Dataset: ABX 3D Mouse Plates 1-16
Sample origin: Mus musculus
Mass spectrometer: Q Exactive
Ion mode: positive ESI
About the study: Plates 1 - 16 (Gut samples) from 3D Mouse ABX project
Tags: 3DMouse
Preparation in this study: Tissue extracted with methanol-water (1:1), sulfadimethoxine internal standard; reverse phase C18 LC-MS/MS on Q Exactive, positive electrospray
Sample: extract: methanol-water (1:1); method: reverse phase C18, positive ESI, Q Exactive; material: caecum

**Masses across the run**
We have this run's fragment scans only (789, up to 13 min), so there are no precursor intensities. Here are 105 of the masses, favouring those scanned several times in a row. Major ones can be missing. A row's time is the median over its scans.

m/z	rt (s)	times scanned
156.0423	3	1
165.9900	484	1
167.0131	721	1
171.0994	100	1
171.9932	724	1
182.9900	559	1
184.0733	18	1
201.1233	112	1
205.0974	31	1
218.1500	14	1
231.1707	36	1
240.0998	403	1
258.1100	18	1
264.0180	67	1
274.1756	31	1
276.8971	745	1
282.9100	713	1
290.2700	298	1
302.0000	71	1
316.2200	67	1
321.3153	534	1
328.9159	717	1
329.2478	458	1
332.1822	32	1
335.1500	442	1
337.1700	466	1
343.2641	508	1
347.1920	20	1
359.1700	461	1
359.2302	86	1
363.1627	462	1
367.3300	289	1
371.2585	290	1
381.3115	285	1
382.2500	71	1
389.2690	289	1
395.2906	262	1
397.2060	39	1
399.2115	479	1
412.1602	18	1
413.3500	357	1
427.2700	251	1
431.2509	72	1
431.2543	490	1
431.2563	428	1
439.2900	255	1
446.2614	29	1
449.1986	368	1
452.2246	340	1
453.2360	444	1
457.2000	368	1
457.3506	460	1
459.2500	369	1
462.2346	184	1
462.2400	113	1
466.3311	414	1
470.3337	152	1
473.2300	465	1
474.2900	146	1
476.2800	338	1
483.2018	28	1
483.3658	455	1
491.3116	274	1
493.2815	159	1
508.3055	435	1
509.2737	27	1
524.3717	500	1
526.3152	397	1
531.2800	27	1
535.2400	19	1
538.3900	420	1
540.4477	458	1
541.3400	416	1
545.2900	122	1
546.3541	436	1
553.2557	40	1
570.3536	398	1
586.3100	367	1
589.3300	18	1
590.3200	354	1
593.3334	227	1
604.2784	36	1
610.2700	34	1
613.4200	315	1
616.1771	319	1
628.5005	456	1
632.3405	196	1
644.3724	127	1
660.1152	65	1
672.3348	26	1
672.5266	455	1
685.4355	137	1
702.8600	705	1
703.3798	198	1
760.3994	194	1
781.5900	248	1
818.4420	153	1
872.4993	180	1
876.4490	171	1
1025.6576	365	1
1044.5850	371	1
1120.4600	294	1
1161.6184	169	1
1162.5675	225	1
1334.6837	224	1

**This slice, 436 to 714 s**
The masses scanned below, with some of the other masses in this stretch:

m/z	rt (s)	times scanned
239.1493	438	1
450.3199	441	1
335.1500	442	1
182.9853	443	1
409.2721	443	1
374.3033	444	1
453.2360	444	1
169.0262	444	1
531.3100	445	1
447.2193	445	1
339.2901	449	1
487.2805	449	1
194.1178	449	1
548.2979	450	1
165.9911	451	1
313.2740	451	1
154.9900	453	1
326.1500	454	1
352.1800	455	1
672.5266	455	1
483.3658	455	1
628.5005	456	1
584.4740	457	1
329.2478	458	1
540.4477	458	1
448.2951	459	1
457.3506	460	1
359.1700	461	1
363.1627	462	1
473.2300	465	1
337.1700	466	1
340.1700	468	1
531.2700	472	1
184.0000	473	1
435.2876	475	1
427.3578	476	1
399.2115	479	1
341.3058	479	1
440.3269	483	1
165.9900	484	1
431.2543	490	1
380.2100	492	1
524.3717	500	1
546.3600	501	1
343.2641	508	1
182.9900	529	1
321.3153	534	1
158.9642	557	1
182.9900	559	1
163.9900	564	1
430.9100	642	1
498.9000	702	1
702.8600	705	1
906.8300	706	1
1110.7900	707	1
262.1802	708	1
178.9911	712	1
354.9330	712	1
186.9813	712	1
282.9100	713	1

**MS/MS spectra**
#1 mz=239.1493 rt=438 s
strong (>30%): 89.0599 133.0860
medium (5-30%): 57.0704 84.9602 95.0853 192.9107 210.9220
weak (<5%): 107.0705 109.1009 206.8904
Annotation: Likely pentaethylene glycol, OCCOCCOCCOCCOCCO (C10H22O6, [M+H]+). (p = 0.85). Likely class: Organooxygen compounds.
Chance of each structure for C10H22O6 [M+H]+:
pentaethylene glycol, OCCOCCOCCOCCOCCO, p=85%
not listed, p=15%
Peak formulas, by exact mass:
57.0704 C4H9+ (C6H14O6 lost)
89.0599 C4H9O2+ (*CCOCCO)
95.0853 C7H11+
107.0705 C4H11O3+ (*OCCOCCO)
109.1009 C8H13+
133.0860 C6H13O3+ (*CCOCCOCCO)

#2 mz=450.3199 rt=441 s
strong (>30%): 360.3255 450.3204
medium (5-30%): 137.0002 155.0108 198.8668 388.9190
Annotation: Ion formula probably C24H45NNaO5+. (p = 0.51)

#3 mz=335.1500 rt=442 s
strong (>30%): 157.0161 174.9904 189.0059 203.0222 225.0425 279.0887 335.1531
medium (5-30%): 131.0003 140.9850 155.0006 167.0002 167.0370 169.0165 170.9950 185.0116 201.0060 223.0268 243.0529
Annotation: Reads as nickel adduct ion (NiC16H27N3O+). (p = 0.84)

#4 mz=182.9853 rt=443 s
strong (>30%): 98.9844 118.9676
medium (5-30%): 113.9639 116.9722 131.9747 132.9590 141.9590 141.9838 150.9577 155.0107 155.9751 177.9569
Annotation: Reads as inorganic or metal-containing ion. (p = 0.80)

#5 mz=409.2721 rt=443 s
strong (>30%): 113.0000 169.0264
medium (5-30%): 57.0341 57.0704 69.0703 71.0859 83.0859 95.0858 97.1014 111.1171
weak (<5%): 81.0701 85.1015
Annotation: Ion C20H42O6P+, likely [M+H]+ of C20H41O6P; structure open. (p = 0.90).
Chance of each structure for C20H41O6P [M+H]+:
CCCCCCCCCCCCCCCC1OCC(COP(=O)(O)OC)O1 (in silico), p=19%
not listed, p=81%
Peak formulas, by exact mass:
57.0341 C3H5O+
57.0704 C4H9+
69.0703 C5H9+
71.0859 C5H11+
81.0701 C6H9+
83.0859 C6H11+
85.1015 C6H13+
95.0858 C7H11+
97.1014 C7H13+
111.1171 C8H15+
113.0000 CH6O4P+
169.0264 C4H10O5P+

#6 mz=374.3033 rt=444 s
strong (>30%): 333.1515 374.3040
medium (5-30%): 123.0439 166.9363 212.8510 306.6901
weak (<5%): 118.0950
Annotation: Ion formula C22H41NNaO2+; adduct and structure open. This ion alone may not settle the call.

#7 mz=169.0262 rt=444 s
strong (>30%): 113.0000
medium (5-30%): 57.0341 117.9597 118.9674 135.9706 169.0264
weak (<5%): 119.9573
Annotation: Ion C4H10O5P+, likely [M+H]+ of C4H9O5P; structure open. (p = 0.84). Likely class: Organic phosphoric acids and derivatives. This scan alone may not settle the call.
Chance of each structure for C4H9O5P [M+H]+:
methyl oxiran-2-ylmethyl hydrogen phosphate, COP(=O)(O)OCC1CO1, p=12%
COP1(=O)OCC(O)CO1, p=3%
not listed, p=85%
Peak formulas, by exact mass:
57.0341 C3H5O+ (CH5O4P lost)
113.0000 CH6O4P+ (C3H4O lost)
169.0264 C4H10O5P+ precursor

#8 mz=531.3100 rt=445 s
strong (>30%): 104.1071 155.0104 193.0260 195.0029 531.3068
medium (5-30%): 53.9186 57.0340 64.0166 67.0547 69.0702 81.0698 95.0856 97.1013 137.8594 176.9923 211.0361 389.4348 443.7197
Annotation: Ion formula probably C26H47N2O7S+. The call may need more than this one scan.

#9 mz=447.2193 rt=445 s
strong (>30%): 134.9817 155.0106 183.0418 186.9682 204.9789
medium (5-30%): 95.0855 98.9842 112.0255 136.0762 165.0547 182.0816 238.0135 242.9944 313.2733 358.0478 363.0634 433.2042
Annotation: By mass alone: 136.0762 C8H10NO+, 95.0855 C7H11+.

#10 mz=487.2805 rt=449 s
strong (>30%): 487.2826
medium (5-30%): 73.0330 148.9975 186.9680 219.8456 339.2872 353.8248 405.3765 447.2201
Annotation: Ion formula probably C23H45NaO7P+. This scan alone may not settle the call.

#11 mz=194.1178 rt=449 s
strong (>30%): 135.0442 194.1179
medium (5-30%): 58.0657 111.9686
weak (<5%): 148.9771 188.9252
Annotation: Tentatively (4-carboxyphenyl)methyl-trimethylazanium, C[N+](C)(C)Cc1ccc(C(=O)O)cc1 (C11H16NO2, [M]+). (p = 0.57).
Chance of each structure for C11H16NO2 [M]+:
(4-carboxyphenyl)methyl-trimethylazanium, C[N+](C)(C)Cc1ccc(C(=O)O)cc1, p=57%
(3-carboxyphenyl)methyl-trimethylazanium, C[N+](C)(C)Cc1cccc(C(=O)O)c1, p=6%
not listed, p=37%
Peak formulas, by exact mass:
58.0657 C3H8N+ (C8H8O2 lost)
135.0442 C8H7O2+ (C3H9N lost)
194.1179 C11H16NO2+ precursor

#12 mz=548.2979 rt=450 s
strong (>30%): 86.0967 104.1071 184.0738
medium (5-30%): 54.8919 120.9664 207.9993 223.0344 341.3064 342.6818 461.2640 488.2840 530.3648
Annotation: Ion formula probably C24H48NNaO9P+. (p = 0.88). Likely class: Glycerophospholipids. This scan alone may not settle the call.
Peak formulas, by exact mass:
86.0967 C5H12N+
104.1071 C5H14NO+
207.9993 C3H8NNaO6P+
223.0344 C5H13NaO6P+
341.3064 C21H41O3+
461.2640 C21H43NaO7P+ (C3H5NO2 lost)

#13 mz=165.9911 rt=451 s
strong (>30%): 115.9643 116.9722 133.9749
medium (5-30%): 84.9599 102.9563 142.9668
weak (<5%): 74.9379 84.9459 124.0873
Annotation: Reads as inorganic or metal-containing ion. (p = 0.80)

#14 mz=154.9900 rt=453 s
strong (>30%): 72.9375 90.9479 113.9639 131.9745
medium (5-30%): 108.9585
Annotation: Reads as inorganic or metal-containing ion. (p = 0.80)

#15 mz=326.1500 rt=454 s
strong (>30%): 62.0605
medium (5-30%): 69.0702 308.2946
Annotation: Ion C18H20N3O3+, likely [M+H]+ of C18H19N3O3; structure open. This scan alone may not settle the call. (p = 0.71).
Peak formulas, by exact mass:
62.0605 C2H8NO+
69.0702 C5H9+

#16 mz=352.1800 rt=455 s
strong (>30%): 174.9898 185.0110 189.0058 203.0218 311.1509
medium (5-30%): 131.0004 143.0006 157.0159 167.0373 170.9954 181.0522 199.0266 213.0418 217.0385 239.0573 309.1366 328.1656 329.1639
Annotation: Reads as metal adduct ion. (p = 0.76)

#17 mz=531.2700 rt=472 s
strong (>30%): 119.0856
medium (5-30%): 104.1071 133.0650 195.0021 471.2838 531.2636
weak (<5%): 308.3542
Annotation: Ion formula probably C24H45NaO9P+. This ion alone may not settle the call. (p = 0.80).
Peak formulas, by exact mass:
119.0856 C9H11+
133.0650 C9H9O+

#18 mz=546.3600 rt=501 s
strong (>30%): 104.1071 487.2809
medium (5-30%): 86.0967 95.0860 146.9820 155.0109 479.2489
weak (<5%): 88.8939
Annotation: By mass alone: 104.1071 C5H14NO+, 95.0860 C7H11+, 86.0967 C5H12N+.

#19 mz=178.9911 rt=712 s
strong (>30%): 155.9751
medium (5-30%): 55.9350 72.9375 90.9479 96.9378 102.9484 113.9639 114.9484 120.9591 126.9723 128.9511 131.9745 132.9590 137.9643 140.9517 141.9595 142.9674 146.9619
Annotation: Reads as inorganic or metal-containing ion. (p = 0.80)

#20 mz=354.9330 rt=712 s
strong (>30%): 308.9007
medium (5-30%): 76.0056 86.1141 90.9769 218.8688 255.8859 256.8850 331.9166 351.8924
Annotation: Reads as inorganic or metal-containing ion. (p = 0.80)

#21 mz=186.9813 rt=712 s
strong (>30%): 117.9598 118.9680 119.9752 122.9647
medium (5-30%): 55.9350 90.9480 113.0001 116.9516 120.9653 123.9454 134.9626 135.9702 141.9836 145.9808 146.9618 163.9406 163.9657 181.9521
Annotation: Reads as inorganic or metal-containing ion. (p = 0.80)

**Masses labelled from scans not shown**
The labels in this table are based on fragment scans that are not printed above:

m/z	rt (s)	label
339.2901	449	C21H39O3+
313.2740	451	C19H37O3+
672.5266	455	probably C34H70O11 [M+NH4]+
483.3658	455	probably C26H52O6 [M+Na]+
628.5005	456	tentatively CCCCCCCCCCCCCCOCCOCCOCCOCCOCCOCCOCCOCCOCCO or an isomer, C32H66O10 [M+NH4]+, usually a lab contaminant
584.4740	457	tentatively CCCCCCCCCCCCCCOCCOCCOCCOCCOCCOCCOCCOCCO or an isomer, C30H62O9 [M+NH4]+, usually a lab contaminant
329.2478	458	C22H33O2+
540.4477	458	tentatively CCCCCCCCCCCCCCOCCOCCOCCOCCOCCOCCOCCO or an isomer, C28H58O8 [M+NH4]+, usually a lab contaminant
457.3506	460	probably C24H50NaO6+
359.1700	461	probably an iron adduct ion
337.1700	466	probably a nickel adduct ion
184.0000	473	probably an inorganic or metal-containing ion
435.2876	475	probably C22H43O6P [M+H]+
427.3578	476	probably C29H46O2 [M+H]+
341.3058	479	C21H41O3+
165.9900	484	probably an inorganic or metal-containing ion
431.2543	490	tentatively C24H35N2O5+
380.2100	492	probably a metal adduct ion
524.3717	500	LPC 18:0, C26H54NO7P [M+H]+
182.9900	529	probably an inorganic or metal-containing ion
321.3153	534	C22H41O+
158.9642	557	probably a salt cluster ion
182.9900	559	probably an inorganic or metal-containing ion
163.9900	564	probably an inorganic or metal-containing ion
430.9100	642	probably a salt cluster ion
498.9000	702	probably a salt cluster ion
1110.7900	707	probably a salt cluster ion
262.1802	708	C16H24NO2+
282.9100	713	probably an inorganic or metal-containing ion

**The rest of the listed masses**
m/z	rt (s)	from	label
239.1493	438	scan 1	likely pentaethylene glycol, C10H22O6 [M+H]+, usually a lab contaminant
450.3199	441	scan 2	tentatively C24H45NNaO5+
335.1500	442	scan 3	probably a nickel adduct ion
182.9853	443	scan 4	probably an inorganic or metal-containing ion
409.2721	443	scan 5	probably C20H41O6P [M+H]+
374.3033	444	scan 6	probably C22H41NNaO2+
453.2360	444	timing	probably [M+2Na-H]+ of the molecule that gives 409.2721 (C20H41O6P)
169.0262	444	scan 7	probably C4H9O5P [M+H]+
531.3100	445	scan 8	tentatively C26H47N2O7S+
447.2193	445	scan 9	unassigned
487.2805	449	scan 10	tentatively C23H45NaO7P+
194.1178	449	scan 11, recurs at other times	tentatively (4-carboxyphenyl)methyl-trimethylazanium, C11H16NO2 [M]+, usually a lab contaminant (perhaps background, or a peak's tail)
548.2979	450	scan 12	tentatively C24H48NNaO9P+
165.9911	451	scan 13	probably an inorganic or metal-containing ion
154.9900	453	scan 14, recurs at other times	probably an inorganic or metal-containing ion (perhaps background, or a peak's tail)
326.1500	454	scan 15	probably C18H19N3O3 [M+H]+
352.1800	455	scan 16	probably a metal adduct ion
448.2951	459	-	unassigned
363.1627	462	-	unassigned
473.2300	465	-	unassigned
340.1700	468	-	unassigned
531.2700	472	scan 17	tentatively C24H45NaO9P+
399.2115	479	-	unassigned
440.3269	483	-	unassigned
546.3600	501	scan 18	unassigned
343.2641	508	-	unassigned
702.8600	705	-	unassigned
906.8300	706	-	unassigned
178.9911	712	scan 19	probably an inorganic or metal-containing ion
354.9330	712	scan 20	probably an inorganic or metal-containing ion
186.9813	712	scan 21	probably an inorganic or metal-containing ion

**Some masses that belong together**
- At 443 s, 2 masses probably come from one molecule, C20H41O6P: 409.2721 [M+H]+ and 453.2360 [M+2Na-H]+.